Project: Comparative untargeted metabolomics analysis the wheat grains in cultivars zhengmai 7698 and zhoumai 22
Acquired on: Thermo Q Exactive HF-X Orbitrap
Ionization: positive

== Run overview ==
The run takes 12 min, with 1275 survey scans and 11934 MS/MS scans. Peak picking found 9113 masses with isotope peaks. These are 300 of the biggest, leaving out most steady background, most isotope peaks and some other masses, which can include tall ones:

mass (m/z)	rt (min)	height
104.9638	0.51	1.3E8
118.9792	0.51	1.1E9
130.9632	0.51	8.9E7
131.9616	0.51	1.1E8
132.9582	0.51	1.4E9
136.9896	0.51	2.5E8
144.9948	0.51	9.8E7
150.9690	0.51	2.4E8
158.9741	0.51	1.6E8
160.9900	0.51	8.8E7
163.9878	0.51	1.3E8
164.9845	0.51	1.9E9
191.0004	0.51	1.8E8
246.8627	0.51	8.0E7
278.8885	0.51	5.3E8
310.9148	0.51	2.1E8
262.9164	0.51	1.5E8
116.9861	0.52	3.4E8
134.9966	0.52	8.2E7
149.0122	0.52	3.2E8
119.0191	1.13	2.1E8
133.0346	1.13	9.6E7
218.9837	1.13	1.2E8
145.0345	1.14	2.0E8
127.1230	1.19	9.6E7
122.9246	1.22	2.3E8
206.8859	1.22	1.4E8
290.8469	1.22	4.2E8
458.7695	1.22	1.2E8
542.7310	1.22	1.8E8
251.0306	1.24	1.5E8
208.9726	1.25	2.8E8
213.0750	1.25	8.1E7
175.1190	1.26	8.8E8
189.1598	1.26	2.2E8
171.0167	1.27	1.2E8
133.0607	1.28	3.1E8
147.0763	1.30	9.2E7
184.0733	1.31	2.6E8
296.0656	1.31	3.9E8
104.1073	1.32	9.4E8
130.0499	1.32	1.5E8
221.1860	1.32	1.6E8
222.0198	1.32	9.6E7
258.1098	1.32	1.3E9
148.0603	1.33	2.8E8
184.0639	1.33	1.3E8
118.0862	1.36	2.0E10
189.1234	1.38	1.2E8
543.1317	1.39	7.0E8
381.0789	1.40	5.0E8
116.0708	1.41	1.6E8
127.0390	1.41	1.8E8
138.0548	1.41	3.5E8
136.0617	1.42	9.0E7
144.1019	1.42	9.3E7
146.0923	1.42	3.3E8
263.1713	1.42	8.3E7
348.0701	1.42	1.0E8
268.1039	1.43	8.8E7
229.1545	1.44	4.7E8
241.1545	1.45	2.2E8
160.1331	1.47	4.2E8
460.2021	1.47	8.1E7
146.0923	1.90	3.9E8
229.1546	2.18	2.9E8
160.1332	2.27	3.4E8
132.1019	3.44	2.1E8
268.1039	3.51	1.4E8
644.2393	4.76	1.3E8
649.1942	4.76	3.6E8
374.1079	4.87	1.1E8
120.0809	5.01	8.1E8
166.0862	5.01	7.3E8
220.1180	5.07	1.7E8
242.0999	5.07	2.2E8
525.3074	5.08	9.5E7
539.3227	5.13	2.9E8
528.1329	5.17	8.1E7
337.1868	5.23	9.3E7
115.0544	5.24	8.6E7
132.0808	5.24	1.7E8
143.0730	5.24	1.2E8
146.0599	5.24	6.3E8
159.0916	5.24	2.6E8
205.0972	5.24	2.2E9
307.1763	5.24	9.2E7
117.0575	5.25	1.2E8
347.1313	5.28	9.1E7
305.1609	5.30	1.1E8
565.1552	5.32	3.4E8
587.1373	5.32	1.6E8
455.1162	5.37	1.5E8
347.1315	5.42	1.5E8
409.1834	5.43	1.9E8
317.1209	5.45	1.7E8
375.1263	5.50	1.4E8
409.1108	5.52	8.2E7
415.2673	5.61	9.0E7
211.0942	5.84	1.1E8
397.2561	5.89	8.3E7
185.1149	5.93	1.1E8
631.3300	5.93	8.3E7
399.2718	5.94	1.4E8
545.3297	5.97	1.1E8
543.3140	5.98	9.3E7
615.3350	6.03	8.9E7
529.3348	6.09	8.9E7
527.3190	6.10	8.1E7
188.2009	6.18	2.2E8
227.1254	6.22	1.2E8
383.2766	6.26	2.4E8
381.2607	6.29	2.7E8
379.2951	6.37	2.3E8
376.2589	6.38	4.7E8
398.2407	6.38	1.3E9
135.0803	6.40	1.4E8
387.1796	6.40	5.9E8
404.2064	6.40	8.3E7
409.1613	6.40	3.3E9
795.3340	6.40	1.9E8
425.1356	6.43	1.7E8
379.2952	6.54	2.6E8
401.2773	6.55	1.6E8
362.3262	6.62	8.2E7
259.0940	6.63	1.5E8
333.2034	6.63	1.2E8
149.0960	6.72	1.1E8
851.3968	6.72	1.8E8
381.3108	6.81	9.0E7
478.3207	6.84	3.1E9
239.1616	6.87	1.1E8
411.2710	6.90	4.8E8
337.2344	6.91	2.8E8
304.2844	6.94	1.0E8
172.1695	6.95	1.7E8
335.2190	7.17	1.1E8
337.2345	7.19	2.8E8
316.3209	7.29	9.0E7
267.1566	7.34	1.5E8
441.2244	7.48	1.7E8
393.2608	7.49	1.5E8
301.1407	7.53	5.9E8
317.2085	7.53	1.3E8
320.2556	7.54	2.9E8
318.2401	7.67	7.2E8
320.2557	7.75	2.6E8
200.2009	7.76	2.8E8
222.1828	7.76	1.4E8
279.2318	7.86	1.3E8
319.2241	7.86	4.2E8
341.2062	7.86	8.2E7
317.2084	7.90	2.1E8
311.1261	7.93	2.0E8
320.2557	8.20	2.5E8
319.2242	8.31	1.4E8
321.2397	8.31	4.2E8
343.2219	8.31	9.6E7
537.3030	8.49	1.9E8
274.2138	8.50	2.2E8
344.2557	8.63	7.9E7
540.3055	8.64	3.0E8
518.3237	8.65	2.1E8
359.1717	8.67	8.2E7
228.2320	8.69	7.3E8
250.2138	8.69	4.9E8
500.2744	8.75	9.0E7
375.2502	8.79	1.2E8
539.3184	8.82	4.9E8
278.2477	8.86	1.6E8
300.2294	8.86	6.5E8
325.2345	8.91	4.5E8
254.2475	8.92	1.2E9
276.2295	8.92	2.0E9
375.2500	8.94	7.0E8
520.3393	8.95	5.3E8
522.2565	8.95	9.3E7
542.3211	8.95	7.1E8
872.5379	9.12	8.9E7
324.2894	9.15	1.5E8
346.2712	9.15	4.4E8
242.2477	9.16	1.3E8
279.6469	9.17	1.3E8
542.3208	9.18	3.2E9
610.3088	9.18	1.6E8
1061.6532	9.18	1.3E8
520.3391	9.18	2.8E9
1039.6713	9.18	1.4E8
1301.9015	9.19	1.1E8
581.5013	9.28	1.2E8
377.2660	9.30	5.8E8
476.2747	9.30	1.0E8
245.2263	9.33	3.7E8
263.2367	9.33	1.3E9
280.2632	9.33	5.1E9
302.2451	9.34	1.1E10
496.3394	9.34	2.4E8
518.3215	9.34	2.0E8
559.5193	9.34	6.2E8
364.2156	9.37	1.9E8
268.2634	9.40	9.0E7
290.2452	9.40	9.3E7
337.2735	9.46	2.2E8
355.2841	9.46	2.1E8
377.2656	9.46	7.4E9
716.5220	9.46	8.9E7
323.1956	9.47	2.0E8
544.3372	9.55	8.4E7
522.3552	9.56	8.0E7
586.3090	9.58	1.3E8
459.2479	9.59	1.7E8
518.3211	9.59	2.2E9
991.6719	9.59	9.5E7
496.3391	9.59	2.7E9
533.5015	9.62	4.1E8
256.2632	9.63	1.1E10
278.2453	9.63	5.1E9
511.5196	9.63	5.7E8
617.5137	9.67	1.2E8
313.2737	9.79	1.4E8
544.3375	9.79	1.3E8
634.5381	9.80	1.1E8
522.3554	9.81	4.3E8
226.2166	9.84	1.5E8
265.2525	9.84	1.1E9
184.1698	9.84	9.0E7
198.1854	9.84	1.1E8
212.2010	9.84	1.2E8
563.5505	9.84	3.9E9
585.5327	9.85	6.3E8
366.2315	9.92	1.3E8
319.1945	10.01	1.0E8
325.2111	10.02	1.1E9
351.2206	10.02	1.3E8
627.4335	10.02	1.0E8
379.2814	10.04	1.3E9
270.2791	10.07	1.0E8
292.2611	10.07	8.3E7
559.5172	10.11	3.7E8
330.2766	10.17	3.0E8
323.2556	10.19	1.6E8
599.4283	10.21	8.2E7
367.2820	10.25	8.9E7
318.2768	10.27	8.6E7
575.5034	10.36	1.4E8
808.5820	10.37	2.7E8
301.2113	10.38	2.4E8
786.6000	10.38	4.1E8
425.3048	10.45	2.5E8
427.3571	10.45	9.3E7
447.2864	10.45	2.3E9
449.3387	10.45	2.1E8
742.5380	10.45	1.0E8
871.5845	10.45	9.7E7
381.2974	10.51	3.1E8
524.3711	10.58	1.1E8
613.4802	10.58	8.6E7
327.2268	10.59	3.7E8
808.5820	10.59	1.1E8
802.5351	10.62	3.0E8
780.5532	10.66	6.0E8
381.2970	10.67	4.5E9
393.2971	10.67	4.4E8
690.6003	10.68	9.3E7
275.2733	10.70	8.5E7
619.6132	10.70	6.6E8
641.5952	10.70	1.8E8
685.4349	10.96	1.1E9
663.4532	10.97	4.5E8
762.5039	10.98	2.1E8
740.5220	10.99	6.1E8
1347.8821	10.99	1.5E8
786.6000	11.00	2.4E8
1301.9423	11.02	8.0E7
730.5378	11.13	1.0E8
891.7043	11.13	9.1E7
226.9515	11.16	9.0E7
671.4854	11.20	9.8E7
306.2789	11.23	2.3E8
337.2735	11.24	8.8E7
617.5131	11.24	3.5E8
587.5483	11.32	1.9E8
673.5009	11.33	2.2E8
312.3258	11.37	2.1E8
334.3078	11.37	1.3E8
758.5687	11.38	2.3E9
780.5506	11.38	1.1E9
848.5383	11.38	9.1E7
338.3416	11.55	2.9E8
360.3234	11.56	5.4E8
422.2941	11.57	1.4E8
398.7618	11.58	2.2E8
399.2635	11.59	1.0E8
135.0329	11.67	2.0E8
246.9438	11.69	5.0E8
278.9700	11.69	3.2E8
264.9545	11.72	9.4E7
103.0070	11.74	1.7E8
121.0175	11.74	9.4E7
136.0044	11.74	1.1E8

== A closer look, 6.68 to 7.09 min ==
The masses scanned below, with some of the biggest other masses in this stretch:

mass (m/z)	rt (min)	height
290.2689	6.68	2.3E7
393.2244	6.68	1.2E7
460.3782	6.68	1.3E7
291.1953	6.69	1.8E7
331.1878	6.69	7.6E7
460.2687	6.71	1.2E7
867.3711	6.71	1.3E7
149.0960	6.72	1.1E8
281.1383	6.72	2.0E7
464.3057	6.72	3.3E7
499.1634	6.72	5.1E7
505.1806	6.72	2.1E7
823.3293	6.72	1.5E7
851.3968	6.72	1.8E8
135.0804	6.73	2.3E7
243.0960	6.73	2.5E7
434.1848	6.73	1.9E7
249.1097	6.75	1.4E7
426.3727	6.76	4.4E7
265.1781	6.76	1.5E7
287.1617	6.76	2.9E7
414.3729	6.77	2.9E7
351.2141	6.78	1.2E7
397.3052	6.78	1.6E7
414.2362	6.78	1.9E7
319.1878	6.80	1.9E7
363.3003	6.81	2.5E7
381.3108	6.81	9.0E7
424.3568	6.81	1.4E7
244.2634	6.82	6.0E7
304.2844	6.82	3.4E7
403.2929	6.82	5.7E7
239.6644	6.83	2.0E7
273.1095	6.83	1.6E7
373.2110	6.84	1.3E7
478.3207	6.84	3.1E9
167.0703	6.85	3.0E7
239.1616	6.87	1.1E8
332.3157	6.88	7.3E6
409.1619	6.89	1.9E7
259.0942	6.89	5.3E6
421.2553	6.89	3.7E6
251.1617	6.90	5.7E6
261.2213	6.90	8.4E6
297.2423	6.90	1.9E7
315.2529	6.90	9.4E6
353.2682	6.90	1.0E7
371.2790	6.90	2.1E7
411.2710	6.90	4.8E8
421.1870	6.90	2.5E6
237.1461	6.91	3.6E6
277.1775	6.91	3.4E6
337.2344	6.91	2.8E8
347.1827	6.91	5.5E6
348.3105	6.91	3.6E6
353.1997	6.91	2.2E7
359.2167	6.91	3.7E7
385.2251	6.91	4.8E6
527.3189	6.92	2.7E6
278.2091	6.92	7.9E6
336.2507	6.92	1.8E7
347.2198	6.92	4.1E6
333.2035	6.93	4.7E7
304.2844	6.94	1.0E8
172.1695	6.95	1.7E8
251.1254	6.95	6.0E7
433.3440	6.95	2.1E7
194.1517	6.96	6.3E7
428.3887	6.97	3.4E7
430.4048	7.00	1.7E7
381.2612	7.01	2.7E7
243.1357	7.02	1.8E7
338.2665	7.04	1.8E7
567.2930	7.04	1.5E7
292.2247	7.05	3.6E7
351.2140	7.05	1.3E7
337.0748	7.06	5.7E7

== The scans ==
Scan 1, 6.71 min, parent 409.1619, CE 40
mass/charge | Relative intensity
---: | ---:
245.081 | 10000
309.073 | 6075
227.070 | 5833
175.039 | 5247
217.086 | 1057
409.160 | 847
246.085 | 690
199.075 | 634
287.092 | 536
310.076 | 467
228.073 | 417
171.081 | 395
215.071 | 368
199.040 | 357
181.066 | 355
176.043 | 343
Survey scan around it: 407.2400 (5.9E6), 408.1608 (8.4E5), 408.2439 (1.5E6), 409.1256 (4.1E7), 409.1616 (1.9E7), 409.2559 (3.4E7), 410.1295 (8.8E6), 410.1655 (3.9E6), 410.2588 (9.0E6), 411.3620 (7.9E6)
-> Best ion formula, uncertain: C22H26NaO6+. This scan alone may not settle the call. The spectrum may be mixed.
Peaks:
  409.160: C22H26NaO6+ (precursor)
  309.073: C16H14NaO5+ (C6H12O lost)
  287.092: C16H15O5+ (C6H11NaO lost)
  245.081: C14H13O4+ (C8H13NaO2 lost)
  227.070: C14H11O3+ (C8H15NaO3 lost)
  217.086: C13H13O3+ (C9H13NaO3 lost)
  199.075: C13H11O2+
  175.039: C10H7O3+

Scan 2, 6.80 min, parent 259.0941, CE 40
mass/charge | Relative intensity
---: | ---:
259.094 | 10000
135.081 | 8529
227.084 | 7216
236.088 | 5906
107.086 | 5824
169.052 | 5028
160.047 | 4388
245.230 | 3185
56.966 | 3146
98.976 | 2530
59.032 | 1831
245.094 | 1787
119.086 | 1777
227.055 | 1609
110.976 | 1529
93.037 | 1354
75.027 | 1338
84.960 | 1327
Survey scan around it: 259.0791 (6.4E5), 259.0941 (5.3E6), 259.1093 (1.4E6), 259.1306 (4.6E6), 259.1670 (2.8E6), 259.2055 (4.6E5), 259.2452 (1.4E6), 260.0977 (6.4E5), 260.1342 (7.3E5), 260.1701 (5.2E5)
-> The ion is C13H16NaO4+. This ion alone may not settle the call. The spectrum may be mixed.

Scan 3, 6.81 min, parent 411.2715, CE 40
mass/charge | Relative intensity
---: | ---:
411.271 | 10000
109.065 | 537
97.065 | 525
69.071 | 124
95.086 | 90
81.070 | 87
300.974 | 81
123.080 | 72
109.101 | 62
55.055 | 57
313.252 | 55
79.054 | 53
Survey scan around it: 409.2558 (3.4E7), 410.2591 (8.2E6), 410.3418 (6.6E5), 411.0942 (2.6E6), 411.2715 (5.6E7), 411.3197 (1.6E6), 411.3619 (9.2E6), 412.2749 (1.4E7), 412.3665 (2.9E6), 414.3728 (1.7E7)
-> By mass alone: 109.101 C8H13+, 109.065 C7H9O+, 97.065 C6H9O+, 95.086 C7H11+, 81.070 C6H9+, 79.054 C6H7+, 69.071 C5H9+, 55.055 C4H7+. Candidate ion formulas, none certain: C27H39OS+, score 0.31; C21H40NaO6+, score 0.22. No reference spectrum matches.

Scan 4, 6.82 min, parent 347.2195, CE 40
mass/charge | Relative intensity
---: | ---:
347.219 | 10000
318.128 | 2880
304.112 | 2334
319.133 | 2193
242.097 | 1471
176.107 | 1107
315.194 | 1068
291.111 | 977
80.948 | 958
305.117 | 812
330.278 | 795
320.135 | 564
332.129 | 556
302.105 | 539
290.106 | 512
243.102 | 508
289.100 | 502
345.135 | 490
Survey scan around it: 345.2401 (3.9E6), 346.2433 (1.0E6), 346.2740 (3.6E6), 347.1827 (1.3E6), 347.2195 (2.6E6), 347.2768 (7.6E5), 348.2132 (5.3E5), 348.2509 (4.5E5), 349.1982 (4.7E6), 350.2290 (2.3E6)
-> The ion is C19H32NaO4+. This ion alone may not settle the call.

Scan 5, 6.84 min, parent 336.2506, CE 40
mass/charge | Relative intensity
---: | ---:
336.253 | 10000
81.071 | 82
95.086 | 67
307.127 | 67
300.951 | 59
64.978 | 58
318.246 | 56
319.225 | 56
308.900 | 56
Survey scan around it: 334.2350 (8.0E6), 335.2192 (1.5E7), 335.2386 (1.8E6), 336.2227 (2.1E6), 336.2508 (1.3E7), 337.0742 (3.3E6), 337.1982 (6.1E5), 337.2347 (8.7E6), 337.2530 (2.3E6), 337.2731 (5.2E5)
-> Best ion formula, uncertain: C18H35NNaO3+.

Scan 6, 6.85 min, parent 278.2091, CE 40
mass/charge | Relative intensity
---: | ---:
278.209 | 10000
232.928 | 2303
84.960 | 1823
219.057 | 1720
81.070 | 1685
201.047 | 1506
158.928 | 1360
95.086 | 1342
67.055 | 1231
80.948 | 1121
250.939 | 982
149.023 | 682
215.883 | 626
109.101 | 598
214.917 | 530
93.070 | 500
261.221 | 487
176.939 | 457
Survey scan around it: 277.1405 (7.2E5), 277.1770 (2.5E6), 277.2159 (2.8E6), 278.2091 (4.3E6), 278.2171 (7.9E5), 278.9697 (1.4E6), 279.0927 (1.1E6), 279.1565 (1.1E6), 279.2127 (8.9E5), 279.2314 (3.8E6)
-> By mass alone: 109.101 C8H13+, 95.086 C7H11+, 81.070 C6H9+, 67.055 C5H7+. Formula: undetermined. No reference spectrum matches.

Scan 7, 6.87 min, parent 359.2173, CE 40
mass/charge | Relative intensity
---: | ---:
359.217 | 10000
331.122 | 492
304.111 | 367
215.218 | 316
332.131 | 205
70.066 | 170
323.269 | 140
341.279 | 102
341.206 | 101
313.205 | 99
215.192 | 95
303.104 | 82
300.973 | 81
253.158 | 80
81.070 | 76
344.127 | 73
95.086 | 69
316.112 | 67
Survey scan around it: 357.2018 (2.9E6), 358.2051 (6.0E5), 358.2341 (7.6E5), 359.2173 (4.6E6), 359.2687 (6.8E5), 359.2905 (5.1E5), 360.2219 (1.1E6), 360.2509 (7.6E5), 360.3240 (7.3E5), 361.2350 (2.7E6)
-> By mass alone: 95.086 C7H11+, 81.070 C6H9+, 70.066 C4H8N+. Often a marker: 70.066 (proline immonium); isomers are possible. Formula: undetermined. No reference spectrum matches.

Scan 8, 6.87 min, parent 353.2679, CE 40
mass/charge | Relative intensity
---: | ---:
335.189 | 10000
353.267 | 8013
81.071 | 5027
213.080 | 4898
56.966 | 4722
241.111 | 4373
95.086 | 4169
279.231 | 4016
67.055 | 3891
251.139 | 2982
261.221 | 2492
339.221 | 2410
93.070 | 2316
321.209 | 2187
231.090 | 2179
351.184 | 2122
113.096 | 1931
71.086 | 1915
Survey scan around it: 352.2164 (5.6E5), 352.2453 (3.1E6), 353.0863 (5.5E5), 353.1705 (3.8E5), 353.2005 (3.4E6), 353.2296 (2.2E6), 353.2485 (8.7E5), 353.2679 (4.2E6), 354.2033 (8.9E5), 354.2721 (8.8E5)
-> Best ion formula, uncertain: C21H37O4+. This ion alone may not settle the call. The spectrum may be mixed.

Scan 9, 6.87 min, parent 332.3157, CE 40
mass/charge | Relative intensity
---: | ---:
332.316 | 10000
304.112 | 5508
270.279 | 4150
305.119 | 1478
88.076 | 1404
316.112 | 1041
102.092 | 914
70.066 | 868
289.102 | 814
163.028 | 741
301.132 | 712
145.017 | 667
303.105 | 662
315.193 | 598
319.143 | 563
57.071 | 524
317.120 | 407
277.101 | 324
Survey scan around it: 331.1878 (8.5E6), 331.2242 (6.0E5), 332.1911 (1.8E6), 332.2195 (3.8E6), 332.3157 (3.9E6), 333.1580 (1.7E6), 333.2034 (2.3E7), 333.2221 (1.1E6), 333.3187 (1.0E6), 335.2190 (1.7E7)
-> Best ion formula, uncertain: C19H42NO3+. The spectrum may be mixed.

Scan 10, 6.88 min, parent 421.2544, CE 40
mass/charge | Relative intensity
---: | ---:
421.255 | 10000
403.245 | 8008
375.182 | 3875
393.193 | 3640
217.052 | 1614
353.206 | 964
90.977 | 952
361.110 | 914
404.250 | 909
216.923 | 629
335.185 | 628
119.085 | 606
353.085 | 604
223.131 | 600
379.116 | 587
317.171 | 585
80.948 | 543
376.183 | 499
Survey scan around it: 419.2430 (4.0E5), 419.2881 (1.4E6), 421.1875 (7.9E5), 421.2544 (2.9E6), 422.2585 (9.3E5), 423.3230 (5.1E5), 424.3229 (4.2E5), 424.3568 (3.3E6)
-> Mass differences fit H2O to 403.245. By mass alone: 119.085 C9H11+. Formula: undetermined. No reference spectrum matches.

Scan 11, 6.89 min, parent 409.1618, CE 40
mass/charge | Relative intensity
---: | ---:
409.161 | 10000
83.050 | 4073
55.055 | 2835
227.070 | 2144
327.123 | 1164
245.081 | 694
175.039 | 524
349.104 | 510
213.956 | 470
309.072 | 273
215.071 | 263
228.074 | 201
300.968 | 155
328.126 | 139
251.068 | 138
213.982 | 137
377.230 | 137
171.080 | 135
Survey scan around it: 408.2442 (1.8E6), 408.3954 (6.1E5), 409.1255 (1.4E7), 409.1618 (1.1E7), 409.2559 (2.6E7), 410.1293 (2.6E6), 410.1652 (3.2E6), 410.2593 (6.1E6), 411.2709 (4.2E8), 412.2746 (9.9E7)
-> Ion C22H26NaO6+, likely [M+Na]+ of C22H26O6; structure open. The spectrum may be mixed.
Ranked candidates for C22H26O6 [M+Na]+:
  11% CC=C(C)C(=O)OC1C(OC(C)C)c2c(ccc3ccc(=O)oc23)OC1(C)C (in silico)
  89% something else
Peaks:
  409.161: C22H26NaO6+ (precursor)
  327.123: C19H19O5+ (C3H7NaO lost)
  245.081: C14H13O4+ (C8H13NaO2 lost)
  227.070: C14H11O3+ (C8H15NaO3 lost)
  215.071: C13H11O3+ (C9H15NaO3 lost)
  175.039: C10H7O3+
  83.050: C5H7O+
  55.055: C4H7+

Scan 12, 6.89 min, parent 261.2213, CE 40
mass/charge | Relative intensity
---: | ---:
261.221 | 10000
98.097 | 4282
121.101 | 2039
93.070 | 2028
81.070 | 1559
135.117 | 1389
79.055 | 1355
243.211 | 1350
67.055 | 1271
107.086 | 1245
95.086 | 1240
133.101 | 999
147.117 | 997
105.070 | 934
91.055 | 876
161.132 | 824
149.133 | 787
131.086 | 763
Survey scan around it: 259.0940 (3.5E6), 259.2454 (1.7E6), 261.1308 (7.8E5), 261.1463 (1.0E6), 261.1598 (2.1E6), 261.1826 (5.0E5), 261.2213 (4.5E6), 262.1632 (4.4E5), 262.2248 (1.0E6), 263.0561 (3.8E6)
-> The ion is C18H29O+.
Peaks:
  261.221: C18H29O+ (precursor)
  243.211: C18H27+ (H2O lost)
  161.132: C12H17+ (C6H12O lost)
  149.133: C11H17+ (C7H12O lost)
  147.117: C11H15+ (C7H14O lost)
  135.117: C10H15+ (C8H14O lost)
  133.101: C10H13+ (C8H16O lost)
  131.086: C10H11+ (C8H18O lost)
  121.101: C9H13+ (C9H16O lost)
  107.086: C8H11+ (C10H18O lost)
  105.070: C8H9+ (C10H20O lost)
  95.086: C7H11+ (C11H18O lost)
  93.070: C7H9+ (C11H20O lost)
  91.055: C7H7+ (C11H22O lost)
  81.070: C6H9+ (C12H20O lost)
  79.055: C6H7+ (C12H22O lost)
  67.055: C5H7+ (C13H22O lost)

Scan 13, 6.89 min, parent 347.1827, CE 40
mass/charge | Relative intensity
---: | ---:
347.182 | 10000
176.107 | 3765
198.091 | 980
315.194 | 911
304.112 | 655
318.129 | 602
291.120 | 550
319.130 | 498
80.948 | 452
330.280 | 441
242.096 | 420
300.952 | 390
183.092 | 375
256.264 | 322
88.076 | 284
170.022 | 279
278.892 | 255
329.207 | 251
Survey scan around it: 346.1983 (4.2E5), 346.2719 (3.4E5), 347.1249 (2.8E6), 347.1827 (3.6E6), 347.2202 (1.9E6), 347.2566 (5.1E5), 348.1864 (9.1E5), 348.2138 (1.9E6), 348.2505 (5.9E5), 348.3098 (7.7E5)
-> Best ion formula, uncertain: C18H28NaO5+. May be an in-source fragment. The spectrum may be mixed.

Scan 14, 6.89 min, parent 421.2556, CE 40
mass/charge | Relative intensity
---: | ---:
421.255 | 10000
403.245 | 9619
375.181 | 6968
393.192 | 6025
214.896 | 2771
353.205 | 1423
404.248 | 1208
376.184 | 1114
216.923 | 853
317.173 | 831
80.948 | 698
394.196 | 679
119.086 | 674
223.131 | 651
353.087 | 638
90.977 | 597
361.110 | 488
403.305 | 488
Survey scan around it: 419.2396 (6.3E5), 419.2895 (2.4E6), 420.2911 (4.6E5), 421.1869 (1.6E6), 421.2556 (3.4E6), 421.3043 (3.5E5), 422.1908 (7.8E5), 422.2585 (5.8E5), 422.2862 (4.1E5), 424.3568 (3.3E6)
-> Best ion formula, uncertain: C20H33N6O4+. The call may need more than this one scan.

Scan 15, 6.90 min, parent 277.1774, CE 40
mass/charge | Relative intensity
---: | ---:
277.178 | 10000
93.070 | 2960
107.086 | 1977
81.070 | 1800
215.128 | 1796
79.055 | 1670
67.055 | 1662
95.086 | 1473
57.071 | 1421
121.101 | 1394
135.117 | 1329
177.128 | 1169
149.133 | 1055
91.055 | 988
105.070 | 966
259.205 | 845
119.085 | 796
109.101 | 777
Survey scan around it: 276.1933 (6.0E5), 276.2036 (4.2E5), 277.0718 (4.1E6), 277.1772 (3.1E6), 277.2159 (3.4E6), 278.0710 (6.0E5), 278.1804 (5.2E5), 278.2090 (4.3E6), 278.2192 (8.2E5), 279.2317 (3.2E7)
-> Best ion formula, uncertain: C15H26NaO3+. The spectrum may be mixed.
Peaks:
  277.178: C15H26NaO3+ (precursor)
  177.128: C12H17O+
  149.133: C11H17+ (C4H9NaO3 lost)
  135.117: C10H15+ (C5H11NaO3 lost)
  121.101: C9H13+ (C6H13NaO3 lost)
  119.085: C9H11+
  109.101: C8H13+ (C7H13NaO3 lost)
  107.086: C8H11+ (C7H15NaO3 lost)
  105.070: C8H9+
  95.086: C7H11+ (C8H15NaO3 lost)
  93.070: C7H9+ (C8H17NaO3 lost)
  91.055: C7H7+
  81.070: C6H9+ (C9H17NaO3 lost)
  79.055: C6H7+ (C9H19NaO3 lost)
  67.055: C5H7+
  57.071: C4H9+

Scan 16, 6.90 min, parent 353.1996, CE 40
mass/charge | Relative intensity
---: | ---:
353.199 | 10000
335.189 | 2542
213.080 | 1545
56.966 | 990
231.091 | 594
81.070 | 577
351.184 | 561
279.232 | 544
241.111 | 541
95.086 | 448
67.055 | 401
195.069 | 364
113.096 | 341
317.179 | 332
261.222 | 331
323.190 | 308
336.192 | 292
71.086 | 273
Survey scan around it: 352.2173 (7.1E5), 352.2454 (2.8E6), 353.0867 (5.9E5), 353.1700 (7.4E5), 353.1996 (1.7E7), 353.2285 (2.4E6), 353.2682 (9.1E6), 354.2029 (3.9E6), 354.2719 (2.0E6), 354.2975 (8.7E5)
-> Reads as calcium adduct ion (CaC18H33O4+).

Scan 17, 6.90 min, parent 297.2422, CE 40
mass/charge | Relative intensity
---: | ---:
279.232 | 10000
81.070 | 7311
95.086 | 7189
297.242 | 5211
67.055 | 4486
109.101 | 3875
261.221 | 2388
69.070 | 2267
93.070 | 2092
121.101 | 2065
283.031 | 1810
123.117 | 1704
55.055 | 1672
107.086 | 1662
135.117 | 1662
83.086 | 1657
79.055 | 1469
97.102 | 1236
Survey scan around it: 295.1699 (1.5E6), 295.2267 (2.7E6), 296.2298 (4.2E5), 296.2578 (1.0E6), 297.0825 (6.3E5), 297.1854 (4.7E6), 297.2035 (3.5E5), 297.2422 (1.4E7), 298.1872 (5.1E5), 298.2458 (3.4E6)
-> The ion is C18H33O3+.
Peaks:
  297.242: C18H33O3+ (precursor)
  279.232: C18H31O2+ (H2O lost)
  135.117: C10H15+ (C8H18O3 lost)
  123.117: C9H15+ (C9H18O3 lost)
  121.101: C9H13+ (C9H20O3 lost)
  109.101: C8H13+ (C10H20O3 lost)
  107.086: C8H11+ (C10H22O3 lost)
  97.102: C7H13+
  95.086: C7H11+
  93.070: C7H9+
  83.086: C6H11+
  81.070: C6H9+
  79.055: C6H7+
  69.070: C5H9+
  67.055: C5H7+
  55.055: C4H7+

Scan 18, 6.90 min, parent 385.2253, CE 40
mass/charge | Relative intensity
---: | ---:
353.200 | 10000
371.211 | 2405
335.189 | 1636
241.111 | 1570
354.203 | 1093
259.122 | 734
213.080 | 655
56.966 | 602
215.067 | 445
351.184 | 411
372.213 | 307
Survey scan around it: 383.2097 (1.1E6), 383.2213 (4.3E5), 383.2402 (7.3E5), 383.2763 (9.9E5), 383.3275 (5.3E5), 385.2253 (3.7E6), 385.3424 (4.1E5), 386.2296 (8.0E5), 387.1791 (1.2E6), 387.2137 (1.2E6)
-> Mass differences fit CH4O to 353.200. Candidate ion formulas, none certain: C19H34N2O4P+, score 0.10. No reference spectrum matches.

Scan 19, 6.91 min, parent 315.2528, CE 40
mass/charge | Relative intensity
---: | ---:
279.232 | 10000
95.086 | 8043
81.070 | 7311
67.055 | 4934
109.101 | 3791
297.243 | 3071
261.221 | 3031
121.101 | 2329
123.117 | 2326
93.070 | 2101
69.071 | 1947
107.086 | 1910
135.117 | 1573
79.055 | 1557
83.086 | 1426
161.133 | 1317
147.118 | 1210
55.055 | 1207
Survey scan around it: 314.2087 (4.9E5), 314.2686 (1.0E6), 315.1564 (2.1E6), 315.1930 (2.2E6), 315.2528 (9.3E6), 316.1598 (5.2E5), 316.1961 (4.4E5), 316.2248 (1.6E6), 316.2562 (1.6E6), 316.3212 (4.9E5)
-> A weak lead: FA 18:1;O2, C18H34O4, [M+H]+.
Peaks:
  297.243: C18H33O3+ (H2O lost)
  279.232: C18H31O2+ (2 H2O lost)
  261.221: C18H29O+ (3 H2O lost)
  161.133: C12H17+
  147.118: C11H15+
  135.117: C10H15+
  123.117: C9H15+ (C9H20O4 lost)
  121.101: C9H13+
  109.101: C8H13+
  107.086: C8H11+
  95.086: C7H11+
  93.070: C7H9+
  83.086: C6H11+
  81.070: C6H9+
  79.055: C6H7+
  69.071: C5H9+
  67.055: C5H7+
  55.055: C4H7+

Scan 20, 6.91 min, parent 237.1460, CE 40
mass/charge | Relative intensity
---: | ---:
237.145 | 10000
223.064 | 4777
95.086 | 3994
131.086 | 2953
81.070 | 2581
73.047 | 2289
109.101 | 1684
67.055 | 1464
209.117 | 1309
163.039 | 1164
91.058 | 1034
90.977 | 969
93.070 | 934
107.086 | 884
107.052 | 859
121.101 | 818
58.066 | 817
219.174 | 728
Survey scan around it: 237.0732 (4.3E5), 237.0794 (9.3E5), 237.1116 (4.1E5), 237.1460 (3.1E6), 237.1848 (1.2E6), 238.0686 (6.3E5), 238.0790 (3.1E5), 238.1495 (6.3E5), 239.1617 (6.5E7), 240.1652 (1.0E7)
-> By mass alone: 109.101 C8H13+, 95.086 C7H11+, 81.070 C6H9+, 67.055 C5H7+, 58.066 C3H8N+. Formula: undetermined. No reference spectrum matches. The spectrum may be mixed.

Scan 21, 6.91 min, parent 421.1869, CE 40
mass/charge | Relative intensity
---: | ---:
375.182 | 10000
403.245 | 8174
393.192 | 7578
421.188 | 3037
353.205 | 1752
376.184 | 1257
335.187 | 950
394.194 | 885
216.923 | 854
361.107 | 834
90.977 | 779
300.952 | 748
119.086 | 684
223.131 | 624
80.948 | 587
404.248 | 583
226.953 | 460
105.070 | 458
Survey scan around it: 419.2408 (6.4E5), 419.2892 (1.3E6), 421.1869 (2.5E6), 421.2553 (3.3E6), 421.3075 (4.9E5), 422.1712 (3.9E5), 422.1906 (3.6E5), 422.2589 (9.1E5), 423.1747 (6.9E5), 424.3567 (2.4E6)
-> Best ion formula, uncertain: C15H29N6O6S+. The call may need more than this one scan. The spectrum may be mixed.
Ranked candidates for C15H28N6O6S [M+H]+:
  16% Arg-Asp-Met, CSCCC(NC(=O)C(CC(=O)O)NC(=O)C(N)CCCN=C(N)N)C(=O)O
  84% something else
Peaks:
  421.188: C15H29N6O6S+ (precursor)
  393.192: C14H29N6O5S+ (CO lost)
  375.182: C14H27N6O4S+ (CH2O2 lost)
  335.187: C12H27N6O3S+ (C3H2O3 lost)
  223.131: C9H15N6O+ (C6H14O5S lost)
  119.086: C9H11+
  105.070: C8H9+

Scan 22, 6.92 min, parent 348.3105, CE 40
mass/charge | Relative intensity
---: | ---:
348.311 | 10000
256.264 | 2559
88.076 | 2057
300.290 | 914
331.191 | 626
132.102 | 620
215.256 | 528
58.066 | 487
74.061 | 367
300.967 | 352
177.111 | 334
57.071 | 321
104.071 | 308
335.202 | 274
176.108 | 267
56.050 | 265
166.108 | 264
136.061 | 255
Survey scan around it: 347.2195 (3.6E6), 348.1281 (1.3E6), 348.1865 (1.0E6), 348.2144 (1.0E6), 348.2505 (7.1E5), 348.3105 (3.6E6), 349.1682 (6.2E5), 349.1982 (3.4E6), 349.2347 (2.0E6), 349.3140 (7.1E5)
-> The ion is C19H42NO4+.
Peaks:
  348.311: C19H42NO4+ (precursor)
  300.290: C18H38NO2+ (CH4O2 lost)
  256.264: C16H34NO+ (C3H8O3 lost)
  166.108: C6H16NO4+ (C13H26 lost)
  136.061: C4H10NO4+
  132.102: C6H14NO2+
  104.071: C4H10NO2+
  88.076: C4H10NO+
  74.061: C3H8NO+
  58.066: C3H8N+
  57.071: C4H9+
  56.050: C3H6N+

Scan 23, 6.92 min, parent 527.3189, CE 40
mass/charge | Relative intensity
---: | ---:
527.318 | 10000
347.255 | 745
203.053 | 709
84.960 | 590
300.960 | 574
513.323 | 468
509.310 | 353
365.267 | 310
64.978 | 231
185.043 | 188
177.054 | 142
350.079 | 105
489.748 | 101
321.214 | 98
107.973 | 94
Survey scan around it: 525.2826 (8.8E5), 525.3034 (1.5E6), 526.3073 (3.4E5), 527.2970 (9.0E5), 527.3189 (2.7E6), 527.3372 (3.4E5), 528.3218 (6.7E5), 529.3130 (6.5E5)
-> Best ion formula, uncertain: C26H48NaO9+.

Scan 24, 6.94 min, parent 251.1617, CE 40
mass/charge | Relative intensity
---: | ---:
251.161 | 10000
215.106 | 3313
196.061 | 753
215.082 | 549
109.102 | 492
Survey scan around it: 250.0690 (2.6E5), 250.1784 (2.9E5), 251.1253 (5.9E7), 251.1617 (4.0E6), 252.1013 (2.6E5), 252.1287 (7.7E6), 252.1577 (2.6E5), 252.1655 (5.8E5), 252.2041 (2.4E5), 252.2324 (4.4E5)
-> Best ion formula, uncertain: C13H24NaO3+. May be an in-source fragment. The spectrum may be mixed.

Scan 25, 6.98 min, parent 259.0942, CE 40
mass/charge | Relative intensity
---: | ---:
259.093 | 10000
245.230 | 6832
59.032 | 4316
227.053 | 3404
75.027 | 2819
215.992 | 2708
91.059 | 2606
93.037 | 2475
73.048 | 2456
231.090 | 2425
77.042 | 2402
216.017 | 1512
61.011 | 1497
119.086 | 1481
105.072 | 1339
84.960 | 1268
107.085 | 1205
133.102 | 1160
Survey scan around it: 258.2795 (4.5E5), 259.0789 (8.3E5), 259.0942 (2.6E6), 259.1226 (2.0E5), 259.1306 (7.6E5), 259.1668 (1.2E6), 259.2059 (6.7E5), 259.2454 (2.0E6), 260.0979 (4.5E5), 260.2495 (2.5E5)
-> By mass alone: 133.102 C10H13+, 119.086 C9H11+, 107.085 C8H11+. Formula: undetermined. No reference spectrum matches. The spectrum may be mixed.

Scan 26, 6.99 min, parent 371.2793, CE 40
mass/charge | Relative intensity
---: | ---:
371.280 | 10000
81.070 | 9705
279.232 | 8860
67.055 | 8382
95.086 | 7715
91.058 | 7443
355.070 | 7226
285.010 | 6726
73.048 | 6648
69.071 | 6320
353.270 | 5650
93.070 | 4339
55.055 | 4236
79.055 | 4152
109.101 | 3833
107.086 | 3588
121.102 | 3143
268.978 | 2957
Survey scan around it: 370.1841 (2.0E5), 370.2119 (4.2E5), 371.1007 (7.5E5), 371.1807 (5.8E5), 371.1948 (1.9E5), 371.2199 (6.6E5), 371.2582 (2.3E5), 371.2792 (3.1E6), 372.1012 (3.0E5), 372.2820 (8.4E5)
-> Likely the lipid MG 18:2;O (C21H38O5, [M+H]+).
Peaks:
  371.280: C21H39O5+ (precursor)
  353.270: C21H37O4+ (H2O lost)
  279.232: C18H31O2+ (C3H8O3 lost)
  121.102: C9H13+
  109.101: C8H13+
  107.086: C8H11+
  95.086: C7H11+
  93.070: C7H9+
  81.070: C6H9+
  79.055: C6H7+
  69.071: C5H9+
  67.055: C5H7+
  55.055: C4H7+

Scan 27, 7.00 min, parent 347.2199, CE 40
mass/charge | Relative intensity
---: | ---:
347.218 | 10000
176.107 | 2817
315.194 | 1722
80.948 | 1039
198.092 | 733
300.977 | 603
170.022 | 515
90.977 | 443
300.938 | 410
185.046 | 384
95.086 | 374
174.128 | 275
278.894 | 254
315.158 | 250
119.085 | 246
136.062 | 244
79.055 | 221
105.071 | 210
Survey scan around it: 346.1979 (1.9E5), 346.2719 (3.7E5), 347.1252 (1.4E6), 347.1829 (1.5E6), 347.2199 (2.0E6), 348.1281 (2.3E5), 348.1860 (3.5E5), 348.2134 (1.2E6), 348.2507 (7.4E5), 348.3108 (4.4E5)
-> Best ion formula, uncertain: C19H32NaO4+. This ion alone may not settle the call. The spectrum may be mixed.

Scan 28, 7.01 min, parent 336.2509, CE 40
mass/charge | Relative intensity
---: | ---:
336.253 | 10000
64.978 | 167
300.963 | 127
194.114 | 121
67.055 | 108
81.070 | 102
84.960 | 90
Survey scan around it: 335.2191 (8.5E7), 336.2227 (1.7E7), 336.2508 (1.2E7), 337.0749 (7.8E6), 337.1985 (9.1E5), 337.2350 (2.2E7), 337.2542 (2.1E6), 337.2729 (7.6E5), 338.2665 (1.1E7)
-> Best ion formula, uncertain: C18H35NNaO3+. This scan alone may not settle the call. The spectrum may be mixed.

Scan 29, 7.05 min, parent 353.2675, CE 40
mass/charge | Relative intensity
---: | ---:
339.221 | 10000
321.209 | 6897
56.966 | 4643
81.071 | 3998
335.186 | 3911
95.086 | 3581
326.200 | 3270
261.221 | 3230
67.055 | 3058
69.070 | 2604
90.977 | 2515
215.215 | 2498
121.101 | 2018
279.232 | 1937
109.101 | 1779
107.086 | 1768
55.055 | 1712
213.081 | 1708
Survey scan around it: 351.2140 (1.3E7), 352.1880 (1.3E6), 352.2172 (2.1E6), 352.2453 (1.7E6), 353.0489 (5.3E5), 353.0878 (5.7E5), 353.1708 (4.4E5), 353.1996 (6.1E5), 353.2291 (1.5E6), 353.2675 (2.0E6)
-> By mass alone: 121.101 C9H13+, 109.101 C8H13+, 107.086 C8H11+, 95.086 C7H11+, 81.071 C6H9+, 69.070 C5H9+, 67.055 C5H7+, 55.055 C4H7+. Formula: undetermined. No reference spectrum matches. The spectrum may be mixed.

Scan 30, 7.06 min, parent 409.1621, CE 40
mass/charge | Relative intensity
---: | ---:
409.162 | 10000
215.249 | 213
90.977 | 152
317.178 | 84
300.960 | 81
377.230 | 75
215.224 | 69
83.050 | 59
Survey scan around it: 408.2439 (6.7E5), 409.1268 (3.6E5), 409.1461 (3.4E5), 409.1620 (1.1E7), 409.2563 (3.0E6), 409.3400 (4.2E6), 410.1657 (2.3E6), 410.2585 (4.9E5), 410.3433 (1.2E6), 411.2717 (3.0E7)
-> Best ion formula, uncertain: C22H26NaO6+. This scan alone may not settle the call.

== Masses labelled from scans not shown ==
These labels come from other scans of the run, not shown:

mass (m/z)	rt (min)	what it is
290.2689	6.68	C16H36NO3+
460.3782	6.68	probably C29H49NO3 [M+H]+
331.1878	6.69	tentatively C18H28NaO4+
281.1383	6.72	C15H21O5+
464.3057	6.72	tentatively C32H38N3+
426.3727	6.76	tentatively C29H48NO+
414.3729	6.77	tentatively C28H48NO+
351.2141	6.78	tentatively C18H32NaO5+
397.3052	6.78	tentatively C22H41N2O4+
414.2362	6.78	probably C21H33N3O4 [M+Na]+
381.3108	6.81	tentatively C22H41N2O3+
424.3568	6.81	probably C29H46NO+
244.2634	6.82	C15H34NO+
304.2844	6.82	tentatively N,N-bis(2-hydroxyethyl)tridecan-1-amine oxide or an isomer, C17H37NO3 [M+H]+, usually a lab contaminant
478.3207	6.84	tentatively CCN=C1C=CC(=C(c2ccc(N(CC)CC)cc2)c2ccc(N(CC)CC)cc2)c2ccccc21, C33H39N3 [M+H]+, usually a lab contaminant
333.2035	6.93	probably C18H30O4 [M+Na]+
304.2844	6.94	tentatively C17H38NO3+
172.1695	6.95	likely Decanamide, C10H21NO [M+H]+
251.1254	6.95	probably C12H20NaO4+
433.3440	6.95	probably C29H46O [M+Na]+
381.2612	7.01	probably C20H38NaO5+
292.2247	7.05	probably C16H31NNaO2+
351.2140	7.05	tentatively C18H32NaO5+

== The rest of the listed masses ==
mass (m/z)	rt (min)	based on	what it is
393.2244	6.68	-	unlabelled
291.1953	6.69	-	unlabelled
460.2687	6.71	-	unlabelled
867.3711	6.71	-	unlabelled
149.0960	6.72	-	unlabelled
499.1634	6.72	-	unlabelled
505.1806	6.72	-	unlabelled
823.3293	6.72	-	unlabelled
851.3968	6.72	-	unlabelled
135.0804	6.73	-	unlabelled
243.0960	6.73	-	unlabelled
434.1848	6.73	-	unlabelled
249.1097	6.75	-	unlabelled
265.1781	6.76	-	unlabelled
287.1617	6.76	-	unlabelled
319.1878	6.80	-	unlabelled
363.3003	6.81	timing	probably [M+H-H2O]+ of the molecule that gives 381.3108 (tentatively C22H40N2O3)
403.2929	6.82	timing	probably [M+Na]+ of the molecule that gives 381.3108 (tentatively C22H40N2O3)
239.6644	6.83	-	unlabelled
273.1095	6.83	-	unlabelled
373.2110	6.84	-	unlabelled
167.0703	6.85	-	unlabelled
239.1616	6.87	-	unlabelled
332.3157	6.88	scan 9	tentatively C19H42NO3+ (the spectrum may be mixed)
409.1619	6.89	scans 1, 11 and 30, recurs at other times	probably C22H26O6 [M+Na]+ (the spectrum may be mixed) (perhaps background, or a peak's tail)
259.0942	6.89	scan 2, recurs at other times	probably C13H16NaO4+ (the spectrum may be mixed) (perhaps background, or a peak's tail)
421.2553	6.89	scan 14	tentatively C20H33N6O4+
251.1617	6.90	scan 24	tentatively C13H24NaO3+ (the spectrum may be mixed)
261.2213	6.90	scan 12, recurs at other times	C18H29O+ (perhaps background, or a peak's tail)
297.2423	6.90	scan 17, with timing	probably [M+H-H2O]+ of the molecule that gives 315.2529 (tentatively FA 18:1;O2)
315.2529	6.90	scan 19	tentatively FA 18:1;O2, C18H34O4 [M+H]+
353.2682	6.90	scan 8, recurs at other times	tentatively C21H37O4+ (the spectrum may be mixed) (perhaps background, or a peak's tail)
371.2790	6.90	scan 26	likely MG 18:2;O, C21H38O5 [M+H]+
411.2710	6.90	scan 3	unlabelled
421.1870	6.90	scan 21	tentatively C15H29N6O6S+ (the spectrum may be mixed)
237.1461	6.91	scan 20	unlabelled
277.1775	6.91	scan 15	tentatively C15H26NaO3+ (the spectrum may be mixed)
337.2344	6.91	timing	probably [M+Na]+ of the molecule that gives 315.2529 (tentatively FA 18:1;O2)
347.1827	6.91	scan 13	tentatively C18H28NaO5+ (the spectrum may be mixed)
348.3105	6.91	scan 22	C19H42NO4+
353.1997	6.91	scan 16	probably a calcium adduct ion
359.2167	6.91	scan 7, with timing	probably [M+2Na-H]+ of the molecule that gives 315.2529 (tentatively FA 18:1;O2)
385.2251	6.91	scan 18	unlabelled
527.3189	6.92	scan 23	tentatively C26H48NaO9+
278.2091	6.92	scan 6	unlabelled
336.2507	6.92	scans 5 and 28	tentatively C18H35NNaO3+
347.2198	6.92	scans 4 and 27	probably C19H32NaO4+
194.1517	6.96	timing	probably [M+Na]+ of the molecule that gives 172.1695 (likely Decanamide)
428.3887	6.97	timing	probably [M+NH4]+ of the molecule that gives 433.3440 (C29H46O)
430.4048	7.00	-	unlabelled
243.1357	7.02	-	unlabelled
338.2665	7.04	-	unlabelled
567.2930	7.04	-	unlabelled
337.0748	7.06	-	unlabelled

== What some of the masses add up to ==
- At 6.81 min, 3 masses probably come from one molecule, C22H40N2O3: 381.3108 [M+H]+, 403.2929 [M+Na]+ and 363.3003 [M+H-H2O]+.
- At 6.90 min, 4 masses probably come from one molecule, tentatively FA 18:1;O2 (C18H34O4): 315.2529 [M+H]+, 337.2344 [M+Na]+, 297.2423 [M+H-H2O]+ and 359.2167 [M+2Na-H]+.
- At 6.95 min, 2 masses probably come from one molecule, likely Decanamide (C10H21NO): 172.1695 [M+H]+ and 194.1517 [M+Na]+.
- At 6.95 min, 2 masses probably come from one molecule, C29H46O: 433.3440 [M+Na]+ and 428.3887 [M+NH4]+.